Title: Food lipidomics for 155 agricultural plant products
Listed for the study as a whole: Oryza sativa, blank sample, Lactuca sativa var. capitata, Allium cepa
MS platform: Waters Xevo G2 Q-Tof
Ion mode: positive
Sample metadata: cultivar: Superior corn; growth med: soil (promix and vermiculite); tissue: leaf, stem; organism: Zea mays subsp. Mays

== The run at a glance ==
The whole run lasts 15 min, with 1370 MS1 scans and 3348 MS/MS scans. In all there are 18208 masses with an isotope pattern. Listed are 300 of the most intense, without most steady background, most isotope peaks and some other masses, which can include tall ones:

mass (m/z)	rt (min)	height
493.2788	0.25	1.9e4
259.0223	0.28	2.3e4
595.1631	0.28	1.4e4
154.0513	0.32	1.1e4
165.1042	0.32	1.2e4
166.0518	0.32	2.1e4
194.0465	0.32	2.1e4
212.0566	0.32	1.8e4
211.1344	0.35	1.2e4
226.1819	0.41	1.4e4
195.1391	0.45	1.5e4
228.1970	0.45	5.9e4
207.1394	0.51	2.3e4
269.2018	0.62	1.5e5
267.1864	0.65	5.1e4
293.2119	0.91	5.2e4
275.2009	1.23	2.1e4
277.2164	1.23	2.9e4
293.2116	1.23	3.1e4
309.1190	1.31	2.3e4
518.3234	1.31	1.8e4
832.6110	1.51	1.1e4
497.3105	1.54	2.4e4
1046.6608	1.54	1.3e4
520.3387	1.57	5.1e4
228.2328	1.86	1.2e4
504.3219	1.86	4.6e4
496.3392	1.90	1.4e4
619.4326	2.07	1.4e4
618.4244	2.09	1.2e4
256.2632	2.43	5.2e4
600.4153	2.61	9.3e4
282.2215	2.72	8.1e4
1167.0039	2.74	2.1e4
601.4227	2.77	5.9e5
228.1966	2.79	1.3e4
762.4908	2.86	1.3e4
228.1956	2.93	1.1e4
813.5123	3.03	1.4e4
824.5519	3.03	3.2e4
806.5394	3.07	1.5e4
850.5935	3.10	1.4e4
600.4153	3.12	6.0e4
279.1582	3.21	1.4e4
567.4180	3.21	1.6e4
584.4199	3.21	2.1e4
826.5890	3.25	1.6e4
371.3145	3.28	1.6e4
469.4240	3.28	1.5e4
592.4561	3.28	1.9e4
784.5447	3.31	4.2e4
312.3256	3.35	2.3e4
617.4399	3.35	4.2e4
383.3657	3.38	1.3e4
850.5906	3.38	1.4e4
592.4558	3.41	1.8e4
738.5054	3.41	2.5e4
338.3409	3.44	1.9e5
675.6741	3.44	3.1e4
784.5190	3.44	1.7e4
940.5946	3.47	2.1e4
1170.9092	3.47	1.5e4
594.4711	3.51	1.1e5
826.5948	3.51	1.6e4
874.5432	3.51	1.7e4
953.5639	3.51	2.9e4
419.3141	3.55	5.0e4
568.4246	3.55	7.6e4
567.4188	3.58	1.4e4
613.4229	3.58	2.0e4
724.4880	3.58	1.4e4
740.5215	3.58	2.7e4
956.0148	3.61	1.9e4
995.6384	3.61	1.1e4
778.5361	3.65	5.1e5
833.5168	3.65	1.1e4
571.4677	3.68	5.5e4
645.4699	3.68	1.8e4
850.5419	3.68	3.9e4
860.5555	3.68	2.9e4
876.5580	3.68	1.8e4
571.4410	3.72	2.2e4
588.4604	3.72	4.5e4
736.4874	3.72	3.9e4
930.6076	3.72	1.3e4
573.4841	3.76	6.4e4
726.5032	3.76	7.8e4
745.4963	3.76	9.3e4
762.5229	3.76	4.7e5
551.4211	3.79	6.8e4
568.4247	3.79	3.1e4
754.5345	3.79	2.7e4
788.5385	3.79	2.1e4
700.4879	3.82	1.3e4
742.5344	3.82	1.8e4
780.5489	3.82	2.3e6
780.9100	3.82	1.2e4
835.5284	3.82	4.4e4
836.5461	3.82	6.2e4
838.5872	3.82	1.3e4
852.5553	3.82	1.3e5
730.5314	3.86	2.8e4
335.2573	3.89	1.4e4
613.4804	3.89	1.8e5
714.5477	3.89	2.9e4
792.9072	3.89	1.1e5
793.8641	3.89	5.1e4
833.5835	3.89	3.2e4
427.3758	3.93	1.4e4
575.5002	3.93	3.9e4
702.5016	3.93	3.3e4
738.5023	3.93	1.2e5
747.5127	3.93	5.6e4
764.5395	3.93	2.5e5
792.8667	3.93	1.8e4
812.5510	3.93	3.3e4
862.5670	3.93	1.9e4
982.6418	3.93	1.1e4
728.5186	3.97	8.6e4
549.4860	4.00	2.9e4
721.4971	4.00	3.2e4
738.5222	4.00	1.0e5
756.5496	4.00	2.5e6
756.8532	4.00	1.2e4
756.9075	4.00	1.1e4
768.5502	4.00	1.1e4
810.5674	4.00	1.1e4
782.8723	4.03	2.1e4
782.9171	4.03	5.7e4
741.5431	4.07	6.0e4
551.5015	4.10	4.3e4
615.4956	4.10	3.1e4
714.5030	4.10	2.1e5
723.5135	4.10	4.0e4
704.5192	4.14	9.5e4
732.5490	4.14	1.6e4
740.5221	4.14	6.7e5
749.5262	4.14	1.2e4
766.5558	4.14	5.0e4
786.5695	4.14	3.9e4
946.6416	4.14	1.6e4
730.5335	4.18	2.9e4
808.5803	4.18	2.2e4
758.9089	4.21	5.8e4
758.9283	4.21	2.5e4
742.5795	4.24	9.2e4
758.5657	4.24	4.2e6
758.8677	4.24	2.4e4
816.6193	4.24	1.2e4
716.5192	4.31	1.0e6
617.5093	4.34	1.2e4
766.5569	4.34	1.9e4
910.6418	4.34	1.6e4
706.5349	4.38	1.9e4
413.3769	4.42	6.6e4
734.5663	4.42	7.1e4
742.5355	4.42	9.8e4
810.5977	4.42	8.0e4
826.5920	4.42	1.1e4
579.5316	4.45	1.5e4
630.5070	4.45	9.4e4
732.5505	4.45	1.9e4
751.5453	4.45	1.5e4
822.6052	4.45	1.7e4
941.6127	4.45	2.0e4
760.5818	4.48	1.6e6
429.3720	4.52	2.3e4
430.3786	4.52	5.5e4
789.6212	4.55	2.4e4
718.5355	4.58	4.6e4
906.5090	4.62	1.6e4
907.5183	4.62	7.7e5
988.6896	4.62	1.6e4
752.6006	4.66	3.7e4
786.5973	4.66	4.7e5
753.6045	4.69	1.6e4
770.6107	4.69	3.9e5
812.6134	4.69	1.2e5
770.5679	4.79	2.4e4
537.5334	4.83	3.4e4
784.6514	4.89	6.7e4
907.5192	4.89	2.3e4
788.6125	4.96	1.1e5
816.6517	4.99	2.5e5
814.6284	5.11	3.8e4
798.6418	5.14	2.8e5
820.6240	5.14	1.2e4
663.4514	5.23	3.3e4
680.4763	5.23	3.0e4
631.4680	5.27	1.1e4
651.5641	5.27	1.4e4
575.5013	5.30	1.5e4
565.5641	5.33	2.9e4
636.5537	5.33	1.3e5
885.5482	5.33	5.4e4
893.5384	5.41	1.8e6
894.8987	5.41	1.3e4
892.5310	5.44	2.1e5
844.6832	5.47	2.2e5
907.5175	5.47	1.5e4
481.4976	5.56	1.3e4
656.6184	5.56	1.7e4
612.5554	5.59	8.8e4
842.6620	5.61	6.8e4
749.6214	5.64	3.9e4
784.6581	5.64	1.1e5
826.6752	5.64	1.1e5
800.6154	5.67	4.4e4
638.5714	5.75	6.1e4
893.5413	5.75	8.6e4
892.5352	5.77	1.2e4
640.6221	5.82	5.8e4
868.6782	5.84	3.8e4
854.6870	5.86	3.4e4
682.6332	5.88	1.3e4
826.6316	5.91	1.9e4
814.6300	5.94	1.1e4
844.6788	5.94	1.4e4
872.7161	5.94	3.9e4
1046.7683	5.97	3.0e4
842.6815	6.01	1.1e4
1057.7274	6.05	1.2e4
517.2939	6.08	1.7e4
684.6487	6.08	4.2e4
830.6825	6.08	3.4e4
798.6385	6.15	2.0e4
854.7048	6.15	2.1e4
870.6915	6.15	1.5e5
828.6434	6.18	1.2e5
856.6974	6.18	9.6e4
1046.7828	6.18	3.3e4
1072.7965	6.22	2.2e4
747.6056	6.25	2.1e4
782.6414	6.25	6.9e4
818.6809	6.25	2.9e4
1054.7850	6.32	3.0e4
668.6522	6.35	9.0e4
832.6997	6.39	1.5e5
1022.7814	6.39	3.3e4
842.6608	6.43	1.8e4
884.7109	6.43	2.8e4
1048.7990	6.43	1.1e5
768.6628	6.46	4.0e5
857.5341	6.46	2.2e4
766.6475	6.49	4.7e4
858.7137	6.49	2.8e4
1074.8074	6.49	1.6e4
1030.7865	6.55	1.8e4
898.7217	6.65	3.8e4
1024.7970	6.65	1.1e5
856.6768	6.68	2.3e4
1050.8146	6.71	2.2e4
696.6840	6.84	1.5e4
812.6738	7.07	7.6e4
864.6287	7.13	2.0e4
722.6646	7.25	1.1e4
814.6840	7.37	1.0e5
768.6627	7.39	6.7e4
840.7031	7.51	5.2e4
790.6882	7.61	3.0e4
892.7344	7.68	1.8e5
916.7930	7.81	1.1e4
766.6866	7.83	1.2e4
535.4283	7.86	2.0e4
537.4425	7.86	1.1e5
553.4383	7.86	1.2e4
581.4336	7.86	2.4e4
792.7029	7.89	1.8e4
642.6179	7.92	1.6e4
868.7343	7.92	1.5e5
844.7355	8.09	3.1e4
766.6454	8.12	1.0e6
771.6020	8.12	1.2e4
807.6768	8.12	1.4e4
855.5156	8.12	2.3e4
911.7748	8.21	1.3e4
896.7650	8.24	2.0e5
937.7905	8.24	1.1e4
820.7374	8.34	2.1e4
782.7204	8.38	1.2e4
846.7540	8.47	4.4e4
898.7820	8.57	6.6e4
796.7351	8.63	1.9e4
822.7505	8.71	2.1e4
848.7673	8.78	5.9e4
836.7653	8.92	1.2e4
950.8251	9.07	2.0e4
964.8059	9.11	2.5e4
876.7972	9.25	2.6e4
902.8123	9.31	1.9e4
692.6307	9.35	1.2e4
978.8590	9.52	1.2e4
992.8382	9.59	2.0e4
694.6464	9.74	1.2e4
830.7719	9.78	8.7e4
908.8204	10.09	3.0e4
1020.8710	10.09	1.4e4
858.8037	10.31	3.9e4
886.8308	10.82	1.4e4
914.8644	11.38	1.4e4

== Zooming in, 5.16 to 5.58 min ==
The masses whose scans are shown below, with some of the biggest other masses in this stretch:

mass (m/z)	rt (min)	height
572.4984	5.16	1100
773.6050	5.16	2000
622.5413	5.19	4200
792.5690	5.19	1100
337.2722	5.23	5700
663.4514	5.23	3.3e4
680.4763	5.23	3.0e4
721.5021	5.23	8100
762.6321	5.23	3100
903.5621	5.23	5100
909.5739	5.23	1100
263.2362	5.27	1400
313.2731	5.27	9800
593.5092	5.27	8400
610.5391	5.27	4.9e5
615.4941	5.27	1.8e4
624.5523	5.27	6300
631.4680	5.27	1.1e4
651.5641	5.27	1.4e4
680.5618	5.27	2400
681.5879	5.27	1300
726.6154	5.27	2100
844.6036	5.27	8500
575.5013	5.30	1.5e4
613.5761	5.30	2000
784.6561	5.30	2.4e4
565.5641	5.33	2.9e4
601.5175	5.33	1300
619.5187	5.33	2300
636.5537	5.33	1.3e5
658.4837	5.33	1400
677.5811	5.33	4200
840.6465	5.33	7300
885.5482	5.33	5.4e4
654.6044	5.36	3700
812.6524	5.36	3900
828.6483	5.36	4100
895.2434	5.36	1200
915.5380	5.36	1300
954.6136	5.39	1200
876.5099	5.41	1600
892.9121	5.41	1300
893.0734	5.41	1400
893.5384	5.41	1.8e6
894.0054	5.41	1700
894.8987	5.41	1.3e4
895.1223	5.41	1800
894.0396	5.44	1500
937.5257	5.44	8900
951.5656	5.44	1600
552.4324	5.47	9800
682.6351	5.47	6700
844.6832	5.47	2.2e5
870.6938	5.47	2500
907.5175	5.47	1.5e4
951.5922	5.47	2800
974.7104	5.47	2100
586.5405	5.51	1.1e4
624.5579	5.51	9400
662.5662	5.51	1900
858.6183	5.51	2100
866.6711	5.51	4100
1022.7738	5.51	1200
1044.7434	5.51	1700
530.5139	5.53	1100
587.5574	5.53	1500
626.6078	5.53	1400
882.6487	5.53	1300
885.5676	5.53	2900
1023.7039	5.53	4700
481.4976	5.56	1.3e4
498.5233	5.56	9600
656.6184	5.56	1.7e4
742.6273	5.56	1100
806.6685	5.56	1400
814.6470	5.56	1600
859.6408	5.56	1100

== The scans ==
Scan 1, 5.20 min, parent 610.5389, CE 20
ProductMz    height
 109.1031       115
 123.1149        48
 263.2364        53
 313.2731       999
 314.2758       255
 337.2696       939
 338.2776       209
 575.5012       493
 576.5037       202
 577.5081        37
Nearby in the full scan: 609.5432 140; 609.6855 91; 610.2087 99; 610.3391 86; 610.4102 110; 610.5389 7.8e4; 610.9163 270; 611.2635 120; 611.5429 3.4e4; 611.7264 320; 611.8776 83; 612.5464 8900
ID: Composition C37H72NO5+; not identified further. This scan alone may not settle the call.

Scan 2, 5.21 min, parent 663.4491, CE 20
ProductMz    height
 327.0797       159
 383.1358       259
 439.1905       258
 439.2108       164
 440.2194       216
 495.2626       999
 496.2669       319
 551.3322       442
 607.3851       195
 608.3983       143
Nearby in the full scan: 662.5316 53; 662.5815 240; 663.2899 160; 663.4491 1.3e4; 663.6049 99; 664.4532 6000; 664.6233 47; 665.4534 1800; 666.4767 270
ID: Composition C42H64O4P+; not identified further. This scan alone may not settle the call.

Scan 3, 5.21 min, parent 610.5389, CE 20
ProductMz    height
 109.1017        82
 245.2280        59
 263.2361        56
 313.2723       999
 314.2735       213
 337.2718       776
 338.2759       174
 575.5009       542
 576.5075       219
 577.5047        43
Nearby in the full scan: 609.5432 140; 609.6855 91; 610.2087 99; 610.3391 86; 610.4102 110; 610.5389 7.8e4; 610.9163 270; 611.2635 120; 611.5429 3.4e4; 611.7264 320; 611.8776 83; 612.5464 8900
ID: Lipid: DG 16:0_18:2 (C37H68O5, [M+NH4]+).

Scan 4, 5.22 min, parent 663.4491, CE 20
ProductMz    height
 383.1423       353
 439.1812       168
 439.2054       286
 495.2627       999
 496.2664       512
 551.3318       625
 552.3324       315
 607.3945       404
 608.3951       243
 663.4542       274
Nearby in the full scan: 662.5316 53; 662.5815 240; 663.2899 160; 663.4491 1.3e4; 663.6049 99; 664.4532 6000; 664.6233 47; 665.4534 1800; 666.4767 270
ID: Tris(2,4-di-tert-butylphenyl)phosphate, C42H63O4P, [M+H]+, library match (level 2). SMILES CC(C)(C)c1ccc(OP(=O)(Oc2ccc(C(C)(C)C)cc2C(C)(C)C)Oc2ccc(C(C)(C)C)cc2C(C)(C)C)c(C(C)(C)C)c1

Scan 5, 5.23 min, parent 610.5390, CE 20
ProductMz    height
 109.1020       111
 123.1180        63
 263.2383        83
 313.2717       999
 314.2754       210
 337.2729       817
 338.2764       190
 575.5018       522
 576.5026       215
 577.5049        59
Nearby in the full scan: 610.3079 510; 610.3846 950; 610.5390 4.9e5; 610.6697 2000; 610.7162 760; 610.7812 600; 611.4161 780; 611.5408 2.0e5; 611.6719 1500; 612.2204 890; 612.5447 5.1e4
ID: Lipid: DG 16:0_18:2 (C37H68O5, [M+NH4]+).

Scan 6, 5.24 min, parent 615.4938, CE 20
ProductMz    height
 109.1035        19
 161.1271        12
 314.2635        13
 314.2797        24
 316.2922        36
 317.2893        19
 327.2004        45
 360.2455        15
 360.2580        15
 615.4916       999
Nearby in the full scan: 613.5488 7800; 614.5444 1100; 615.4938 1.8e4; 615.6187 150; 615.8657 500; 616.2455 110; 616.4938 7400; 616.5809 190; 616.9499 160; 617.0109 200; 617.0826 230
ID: Comes out with scan 3, and together they fit one molecule, C37H68O5, as [M+NH4]+ there and [M+Na]+ here. The ion is then C37H68NaO5+.

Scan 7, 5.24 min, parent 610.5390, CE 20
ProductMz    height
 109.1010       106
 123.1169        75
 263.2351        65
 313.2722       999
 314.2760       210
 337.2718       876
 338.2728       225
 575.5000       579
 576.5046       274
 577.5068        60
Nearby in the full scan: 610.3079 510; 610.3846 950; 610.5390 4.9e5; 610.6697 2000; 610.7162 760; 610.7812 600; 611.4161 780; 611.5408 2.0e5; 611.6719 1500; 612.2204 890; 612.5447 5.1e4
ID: diacylglycerol; DG 16:0_18:2; C37H68O5; [M+NH4]+.

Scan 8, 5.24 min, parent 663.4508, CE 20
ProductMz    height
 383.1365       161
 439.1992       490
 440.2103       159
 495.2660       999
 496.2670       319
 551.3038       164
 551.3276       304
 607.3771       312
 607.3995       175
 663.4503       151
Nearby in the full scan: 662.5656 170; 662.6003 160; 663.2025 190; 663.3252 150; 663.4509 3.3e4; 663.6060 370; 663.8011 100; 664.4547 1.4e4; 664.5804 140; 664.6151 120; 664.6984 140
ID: Composition C42H64O4P+; not identified further. This scan alone may not settle the call.

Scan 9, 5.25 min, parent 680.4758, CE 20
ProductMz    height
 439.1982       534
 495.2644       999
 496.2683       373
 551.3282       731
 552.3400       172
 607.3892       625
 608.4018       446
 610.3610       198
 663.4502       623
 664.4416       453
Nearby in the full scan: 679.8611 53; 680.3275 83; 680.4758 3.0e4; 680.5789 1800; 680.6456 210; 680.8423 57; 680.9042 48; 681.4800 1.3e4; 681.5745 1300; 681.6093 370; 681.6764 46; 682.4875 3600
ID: Comes out with scan 4, and together they fit one molecule, C42H63O4P, as [M+H]+ there and [M+NH4]+ here. Mass differences fit NH3 to 663.4502. [M+NH4]+ of C42H63O4P, probably Tris(2,4-di-tert-butylphenyl)phosphate, CC(C)(C)c1ccc(OP(=O)(Oc2ccc(C(C)(C)C)cc2C(C)(C)C)Oc2ccc(C(C)(C)C)cc2C(C)(C)C)c(C(C)(C)C)c1.
Possible structures for C42H63O4P [M+NH4]+ (probability):
- Tris(2,4-di-tert-butylphenyl)phosphate, CC(C)(C)c1ccc(OP(=O)(Oc2ccc(C(C)(C)C)cc2C(C)(C)C)Oc2ccc(C(C)(C)C)cc2C(C)(C)C)c(C(C)(C)C)c1: 0.77
- not listed: 0.23

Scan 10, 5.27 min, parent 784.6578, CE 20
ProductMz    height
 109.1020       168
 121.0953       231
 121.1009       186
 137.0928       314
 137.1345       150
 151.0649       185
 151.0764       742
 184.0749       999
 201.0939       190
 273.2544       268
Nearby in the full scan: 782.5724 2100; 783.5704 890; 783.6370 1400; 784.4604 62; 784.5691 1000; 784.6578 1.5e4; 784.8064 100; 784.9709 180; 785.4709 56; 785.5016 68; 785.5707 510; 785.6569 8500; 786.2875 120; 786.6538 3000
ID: Fragments with one fitting formula: 121.1009 C9H13+, 109.1020 C8H13+.

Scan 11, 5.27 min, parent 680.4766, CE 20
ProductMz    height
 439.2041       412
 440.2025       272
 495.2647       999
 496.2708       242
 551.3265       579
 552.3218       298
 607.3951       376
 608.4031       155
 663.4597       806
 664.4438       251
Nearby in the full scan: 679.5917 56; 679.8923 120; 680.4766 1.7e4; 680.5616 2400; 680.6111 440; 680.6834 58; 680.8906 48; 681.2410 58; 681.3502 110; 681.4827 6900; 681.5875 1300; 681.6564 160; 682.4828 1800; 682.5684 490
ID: Comes out with scan 4, and the two masses fit one molecule, C42H63O4P, as [M+H]+ there and [M+NH4]+ here. So this ion is probably C42H67NO4P+.

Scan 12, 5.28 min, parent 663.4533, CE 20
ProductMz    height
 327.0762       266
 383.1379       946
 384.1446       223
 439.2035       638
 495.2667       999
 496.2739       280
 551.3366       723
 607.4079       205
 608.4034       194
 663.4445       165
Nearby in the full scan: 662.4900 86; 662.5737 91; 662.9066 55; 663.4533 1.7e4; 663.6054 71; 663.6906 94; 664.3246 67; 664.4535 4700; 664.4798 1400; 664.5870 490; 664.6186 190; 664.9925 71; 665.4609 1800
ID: Composition C42H64O4P+; not identified further. This scan alone may not settle the call.

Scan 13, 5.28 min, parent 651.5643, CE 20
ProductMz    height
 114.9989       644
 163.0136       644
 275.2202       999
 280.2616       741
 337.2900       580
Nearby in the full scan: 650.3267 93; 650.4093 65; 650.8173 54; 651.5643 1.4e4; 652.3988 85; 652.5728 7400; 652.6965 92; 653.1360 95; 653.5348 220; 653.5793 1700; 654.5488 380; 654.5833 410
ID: Best ion formula, uncertain: C39H75N2O5+. Another ion of the same compound would help confirm this.

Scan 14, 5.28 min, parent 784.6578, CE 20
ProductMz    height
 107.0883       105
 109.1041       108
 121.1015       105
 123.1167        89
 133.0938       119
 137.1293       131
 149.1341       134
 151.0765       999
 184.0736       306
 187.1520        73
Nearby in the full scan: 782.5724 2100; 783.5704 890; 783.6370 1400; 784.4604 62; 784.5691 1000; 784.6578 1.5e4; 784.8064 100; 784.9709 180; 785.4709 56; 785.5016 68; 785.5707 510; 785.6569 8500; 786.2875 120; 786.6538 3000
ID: Fragments with one fitting formula: 123.1167 C9H15+, 121.1015 C9H13+.

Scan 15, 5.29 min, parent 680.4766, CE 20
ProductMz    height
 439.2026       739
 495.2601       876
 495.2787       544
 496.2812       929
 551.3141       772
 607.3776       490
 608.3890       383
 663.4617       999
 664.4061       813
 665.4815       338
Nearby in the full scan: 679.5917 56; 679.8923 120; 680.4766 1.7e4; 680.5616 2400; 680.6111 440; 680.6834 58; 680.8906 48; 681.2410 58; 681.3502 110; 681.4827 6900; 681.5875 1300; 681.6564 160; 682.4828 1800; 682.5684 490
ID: Comes out with scan 4, and the two masses fit one molecule, C42H63O4P, as [M+H]+ there and [M+NH4]+ here. So this ion is probably C42H67NO4P+.

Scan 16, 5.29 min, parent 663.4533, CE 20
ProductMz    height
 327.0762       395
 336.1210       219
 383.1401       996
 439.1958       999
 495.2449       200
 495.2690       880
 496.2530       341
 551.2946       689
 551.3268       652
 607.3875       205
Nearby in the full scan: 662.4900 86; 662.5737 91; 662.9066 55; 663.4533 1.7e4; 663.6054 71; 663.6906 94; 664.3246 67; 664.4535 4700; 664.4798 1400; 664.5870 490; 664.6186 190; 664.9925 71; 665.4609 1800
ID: Composition C42H64O4P+; not identified further.

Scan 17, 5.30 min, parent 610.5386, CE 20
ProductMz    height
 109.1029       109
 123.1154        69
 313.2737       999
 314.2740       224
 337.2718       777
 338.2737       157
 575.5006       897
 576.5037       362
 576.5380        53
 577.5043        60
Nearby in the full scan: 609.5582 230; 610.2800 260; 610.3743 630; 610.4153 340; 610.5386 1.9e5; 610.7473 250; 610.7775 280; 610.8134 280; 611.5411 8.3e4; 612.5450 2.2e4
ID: The fragments point to diacylglycerol: DG 16:0_18:2, C37H68O5, [M+NH4]+.

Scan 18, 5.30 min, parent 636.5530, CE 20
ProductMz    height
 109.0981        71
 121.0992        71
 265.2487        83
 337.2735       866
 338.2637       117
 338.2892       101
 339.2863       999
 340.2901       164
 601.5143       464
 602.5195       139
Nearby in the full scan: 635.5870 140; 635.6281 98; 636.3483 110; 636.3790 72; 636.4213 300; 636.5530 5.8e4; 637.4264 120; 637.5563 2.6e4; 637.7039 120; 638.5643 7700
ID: Composition C39H74NO5+; not identified further. This scan alone may not settle the call.

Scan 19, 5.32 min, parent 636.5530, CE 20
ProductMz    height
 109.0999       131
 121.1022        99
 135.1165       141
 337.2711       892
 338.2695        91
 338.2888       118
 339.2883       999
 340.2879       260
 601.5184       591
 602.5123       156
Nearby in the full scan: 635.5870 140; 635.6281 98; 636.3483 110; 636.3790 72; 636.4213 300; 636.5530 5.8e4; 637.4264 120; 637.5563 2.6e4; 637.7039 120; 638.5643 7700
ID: The fragments point to diacylglycerol: DG 18:1_18:2, C39H70O5, [M+NH4]+.

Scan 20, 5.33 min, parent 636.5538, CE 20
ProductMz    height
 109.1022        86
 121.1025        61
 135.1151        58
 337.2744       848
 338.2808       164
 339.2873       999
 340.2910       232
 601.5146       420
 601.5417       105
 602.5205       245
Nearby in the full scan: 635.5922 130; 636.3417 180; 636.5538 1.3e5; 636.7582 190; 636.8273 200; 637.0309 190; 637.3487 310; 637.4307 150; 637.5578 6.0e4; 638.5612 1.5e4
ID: Level 3: DG 18:1_18:2 | C39H70O5 | [M+NH4]+.

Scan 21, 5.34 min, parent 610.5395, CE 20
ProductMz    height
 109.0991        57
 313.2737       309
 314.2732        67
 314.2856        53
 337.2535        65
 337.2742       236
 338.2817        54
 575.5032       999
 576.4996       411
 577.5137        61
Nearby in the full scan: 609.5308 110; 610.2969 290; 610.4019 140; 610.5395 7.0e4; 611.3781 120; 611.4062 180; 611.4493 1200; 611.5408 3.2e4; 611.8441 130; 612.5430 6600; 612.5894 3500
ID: Composition C37H72NO5+; not identified further.

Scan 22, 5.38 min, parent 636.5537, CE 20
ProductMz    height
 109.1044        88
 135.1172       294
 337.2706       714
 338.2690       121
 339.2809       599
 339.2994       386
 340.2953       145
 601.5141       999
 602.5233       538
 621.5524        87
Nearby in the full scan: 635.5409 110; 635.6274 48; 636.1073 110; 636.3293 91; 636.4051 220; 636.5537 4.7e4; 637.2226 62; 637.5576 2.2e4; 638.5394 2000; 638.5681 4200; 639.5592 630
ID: Composition C39H74NO5+; not identified further. This scan alone may not settle the call.

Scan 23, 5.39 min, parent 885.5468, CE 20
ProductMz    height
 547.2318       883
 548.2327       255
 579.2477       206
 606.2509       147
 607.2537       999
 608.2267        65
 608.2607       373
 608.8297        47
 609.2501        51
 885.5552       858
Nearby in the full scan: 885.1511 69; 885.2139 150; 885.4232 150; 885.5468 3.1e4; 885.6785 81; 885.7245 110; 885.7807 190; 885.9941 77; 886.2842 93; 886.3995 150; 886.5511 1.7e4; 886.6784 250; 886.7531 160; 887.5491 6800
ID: C55H73N4O6+; most likely C55H72N4O6 as [M+H]+. No structure assigned. Likely class: Tetrapyrroles and derivatives.

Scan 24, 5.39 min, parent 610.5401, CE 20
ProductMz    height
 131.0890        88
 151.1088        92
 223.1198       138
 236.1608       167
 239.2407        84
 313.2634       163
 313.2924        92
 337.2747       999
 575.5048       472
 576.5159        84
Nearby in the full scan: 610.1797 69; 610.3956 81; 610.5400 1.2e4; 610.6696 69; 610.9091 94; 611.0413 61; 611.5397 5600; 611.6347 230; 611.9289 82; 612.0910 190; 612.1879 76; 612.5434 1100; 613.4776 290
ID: C37H72NO5+; most likely C37H68O5 as [M+NH4]+. No structure assigned. Likely class: Glycerolipids.

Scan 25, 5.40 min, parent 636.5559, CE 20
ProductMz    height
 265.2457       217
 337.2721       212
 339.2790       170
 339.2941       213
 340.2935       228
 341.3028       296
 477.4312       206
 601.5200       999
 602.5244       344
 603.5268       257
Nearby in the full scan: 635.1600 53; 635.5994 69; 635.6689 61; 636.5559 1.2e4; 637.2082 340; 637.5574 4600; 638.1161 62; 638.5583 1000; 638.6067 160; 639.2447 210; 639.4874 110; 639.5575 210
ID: Mass differences fit H2O + NH3 to 601.5200. Best ion formula, uncertain: C39H74NO5+. This scan alone may not settle the call.

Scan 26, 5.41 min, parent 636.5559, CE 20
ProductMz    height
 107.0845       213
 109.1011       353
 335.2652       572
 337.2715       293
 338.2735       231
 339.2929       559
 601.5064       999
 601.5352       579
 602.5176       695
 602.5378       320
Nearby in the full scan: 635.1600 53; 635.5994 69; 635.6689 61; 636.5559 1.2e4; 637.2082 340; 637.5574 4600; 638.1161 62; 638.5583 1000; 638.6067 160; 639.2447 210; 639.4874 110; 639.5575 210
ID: Best ion formula, uncertain: C39H74NO5+.

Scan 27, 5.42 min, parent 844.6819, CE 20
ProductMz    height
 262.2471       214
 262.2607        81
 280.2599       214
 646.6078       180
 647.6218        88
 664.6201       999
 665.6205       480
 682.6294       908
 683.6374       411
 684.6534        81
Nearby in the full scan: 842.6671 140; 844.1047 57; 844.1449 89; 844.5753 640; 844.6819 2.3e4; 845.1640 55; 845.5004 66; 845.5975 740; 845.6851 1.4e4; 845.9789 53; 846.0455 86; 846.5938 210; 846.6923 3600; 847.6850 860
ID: C48H94NO10+; most likely C48H93NO10 as [M+H]+. No structure assigned.

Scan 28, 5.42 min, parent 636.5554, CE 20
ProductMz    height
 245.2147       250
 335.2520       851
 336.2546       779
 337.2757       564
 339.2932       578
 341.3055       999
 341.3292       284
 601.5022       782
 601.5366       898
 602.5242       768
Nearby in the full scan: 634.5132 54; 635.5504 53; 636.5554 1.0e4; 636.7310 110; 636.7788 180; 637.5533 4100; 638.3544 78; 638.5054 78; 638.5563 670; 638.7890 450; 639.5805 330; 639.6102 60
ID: Best ion formula, uncertain: C39H74NO5+.

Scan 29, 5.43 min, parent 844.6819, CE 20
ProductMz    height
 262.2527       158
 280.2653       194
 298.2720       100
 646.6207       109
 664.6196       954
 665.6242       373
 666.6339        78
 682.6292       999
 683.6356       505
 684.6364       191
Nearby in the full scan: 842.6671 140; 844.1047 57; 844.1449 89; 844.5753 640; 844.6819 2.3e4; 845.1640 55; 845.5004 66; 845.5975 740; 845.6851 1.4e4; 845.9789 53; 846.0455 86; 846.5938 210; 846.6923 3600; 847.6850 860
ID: C48H94NO10+; most likely C48H93NO10 as [M+H]+. No structure assigned. Likely class: Sphingolipids.

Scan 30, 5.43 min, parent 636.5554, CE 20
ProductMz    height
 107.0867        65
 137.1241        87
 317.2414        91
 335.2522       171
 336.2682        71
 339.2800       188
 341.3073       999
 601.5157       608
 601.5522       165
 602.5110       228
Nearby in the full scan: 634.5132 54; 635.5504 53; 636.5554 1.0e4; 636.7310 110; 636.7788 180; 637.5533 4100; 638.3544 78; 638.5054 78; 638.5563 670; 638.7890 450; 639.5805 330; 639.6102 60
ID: Composition C39H74NO5+; not identified further. This scan alone may not settle the call.

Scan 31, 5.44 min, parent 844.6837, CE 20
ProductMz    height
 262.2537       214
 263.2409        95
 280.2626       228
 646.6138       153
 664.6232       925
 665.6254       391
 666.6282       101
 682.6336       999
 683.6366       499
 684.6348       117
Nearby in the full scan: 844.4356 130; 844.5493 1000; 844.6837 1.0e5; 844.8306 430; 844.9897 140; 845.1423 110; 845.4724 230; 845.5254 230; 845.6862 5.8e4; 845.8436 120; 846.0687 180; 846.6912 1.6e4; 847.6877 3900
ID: C48H94NO10+; most likely C48H93NO10 as [M+H]+. No structure assigned.

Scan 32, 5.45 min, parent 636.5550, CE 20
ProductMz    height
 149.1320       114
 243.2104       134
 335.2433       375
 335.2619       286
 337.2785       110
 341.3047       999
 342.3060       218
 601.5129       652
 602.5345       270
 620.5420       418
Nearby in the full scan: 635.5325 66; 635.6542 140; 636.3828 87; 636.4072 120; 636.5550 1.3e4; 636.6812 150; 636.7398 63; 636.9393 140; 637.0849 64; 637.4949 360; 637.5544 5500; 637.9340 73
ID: Composition C39H74NO5+; not identified further. This scan alone may not settle the call.

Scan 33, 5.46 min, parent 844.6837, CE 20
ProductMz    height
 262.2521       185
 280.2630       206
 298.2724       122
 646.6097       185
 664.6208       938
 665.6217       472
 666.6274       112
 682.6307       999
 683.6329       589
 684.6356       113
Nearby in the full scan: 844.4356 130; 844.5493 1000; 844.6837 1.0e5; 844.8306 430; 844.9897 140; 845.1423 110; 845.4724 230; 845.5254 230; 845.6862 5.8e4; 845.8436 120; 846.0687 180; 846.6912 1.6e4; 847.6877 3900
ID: C48H94NO10+; most likely C48H93NO10 as [M+H]+. No structure assigned.

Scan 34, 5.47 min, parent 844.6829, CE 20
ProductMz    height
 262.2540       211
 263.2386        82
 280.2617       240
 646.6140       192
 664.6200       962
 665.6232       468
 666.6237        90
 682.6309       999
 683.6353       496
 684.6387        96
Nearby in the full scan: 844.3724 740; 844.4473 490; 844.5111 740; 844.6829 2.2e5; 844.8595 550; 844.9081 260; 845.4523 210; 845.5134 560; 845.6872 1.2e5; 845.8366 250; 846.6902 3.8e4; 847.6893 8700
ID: C48H94NO10+; most likely C48H93NO10 as [M+H]+. No structure assigned.

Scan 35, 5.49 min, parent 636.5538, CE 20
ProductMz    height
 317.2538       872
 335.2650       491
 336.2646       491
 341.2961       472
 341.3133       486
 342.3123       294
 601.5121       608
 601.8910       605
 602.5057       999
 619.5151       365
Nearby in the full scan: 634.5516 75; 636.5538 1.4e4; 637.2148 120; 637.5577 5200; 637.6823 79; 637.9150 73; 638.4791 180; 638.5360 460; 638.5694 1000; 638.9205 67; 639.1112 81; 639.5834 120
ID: Composition C39H74NO5+; not identified further. This scan alone may not settle the call. Much of the strong signal is not assigned to this ion.

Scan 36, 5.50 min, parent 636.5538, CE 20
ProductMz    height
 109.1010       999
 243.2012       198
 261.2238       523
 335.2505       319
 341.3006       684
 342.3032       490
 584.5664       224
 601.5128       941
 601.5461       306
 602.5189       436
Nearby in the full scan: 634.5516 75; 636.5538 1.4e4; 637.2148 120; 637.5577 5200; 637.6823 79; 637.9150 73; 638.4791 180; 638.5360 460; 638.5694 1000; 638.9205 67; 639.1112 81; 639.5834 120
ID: Composition C39H74NO5+; not identified further. This scan alone may not settle the call.

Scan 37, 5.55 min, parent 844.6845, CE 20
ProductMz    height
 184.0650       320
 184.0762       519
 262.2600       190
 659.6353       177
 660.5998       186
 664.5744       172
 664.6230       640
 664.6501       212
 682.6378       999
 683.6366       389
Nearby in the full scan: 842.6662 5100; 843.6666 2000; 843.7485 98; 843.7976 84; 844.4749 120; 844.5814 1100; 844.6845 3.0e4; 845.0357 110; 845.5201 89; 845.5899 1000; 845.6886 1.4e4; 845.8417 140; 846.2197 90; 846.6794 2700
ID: Mass differences fit C6H10O5 to 682.6378, C6H12O6 to 664.6230.

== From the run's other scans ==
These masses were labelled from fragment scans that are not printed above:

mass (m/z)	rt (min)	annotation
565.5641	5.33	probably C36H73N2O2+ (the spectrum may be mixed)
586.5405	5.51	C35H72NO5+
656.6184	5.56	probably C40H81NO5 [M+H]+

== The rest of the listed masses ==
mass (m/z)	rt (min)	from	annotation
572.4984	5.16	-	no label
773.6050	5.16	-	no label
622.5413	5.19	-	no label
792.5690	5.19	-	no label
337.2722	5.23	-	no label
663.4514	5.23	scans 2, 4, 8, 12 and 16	putatively Tris(2,4-di-tert-butylphenyl)phosphate, C42H63O4P [M+H]+, usually a lab contaminant
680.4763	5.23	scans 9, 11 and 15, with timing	probably [M+NH4]+ of the molecule that gives 663.4514 (putatively Tris(2,4-di-tert-butylphenyl)phosphate), usually a lab contaminant
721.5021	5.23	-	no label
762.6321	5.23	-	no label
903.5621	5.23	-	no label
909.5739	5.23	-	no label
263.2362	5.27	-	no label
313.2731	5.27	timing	probably an in-source fragment of the molecule that gives 610.5391 (DG 16:0_18:2)
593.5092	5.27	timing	probably [M+H]+ of the molecule that gives 610.5391 (DG 16:0_18:2)
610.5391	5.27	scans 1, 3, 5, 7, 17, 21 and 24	DG 16:0_18:2, C37H68O5 [M+NH4]+
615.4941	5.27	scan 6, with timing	probably [M+Na]+ of the molecule that gives 610.5391 (DG 16:0_18:2)
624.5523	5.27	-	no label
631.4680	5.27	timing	probably [M+K]+ of the molecule that gives 610.5391 (DG 16:0_18:2)
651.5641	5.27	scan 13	tentatively C39H75N2O5+
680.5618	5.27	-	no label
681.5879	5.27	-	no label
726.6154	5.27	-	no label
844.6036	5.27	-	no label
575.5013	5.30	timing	probably an in-source fragment of the molecule that gives 610.5391 (DG 16:0_18:2)
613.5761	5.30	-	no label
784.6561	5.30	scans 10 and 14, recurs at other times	no label (perhaps background, or a peak's tail)
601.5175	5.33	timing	probably [M+H-H2O]+ of the molecule that gives 636.5537 (DG 18:1_18:2)
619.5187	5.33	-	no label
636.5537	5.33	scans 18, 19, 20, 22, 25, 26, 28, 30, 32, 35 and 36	DG 18:1_18:2, C39H70O5 [M+NH4]+
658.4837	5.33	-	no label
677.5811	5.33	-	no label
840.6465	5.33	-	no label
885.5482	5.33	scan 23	probably C55H72N4O6 [M+H]+
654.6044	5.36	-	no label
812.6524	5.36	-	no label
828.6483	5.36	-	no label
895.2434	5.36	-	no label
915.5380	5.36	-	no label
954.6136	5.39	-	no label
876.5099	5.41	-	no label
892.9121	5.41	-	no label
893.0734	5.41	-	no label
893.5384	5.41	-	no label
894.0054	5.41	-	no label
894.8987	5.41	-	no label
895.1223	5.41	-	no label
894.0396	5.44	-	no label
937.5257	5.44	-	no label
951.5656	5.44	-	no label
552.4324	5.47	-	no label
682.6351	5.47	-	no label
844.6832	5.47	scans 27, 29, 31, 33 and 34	probably C48H93NO10 [M+H]+
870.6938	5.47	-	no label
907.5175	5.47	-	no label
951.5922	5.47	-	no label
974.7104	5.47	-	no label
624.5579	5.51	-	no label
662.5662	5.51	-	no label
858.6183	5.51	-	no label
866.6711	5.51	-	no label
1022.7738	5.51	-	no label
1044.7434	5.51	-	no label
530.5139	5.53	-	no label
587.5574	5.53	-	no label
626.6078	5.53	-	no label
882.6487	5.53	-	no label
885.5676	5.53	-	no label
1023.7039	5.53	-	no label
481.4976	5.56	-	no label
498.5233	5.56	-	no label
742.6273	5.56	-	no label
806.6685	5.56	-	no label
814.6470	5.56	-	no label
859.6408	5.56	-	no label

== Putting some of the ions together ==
- At 5.23 min, 2 masses probably come from one molecule, putatively Tris(2,4-di-tert-butylphenyl)phosphate (C42H63O4P), usually a lab contaminant: 663.4514 [M+H]+ and 680.4763 [M+NH4]+.
- At 5.27 min, 6 masses probably come from one molecule, DG 16:0_18:2 (C37H68O5): 610.5391 [M+NH4]+, 593.5092 [M+H]+, 615.4941 [M+Na]+, 631.4680 [M+K]+, 313.2731 fragment and 575.5013 fragment.
- At 5.33 min, 2 masses probably come from one molecule, DG 18:1_18:2 (C39H70O5): 636.5537 [M+NH4]+ and 601.5175 [M+H-H2O]+.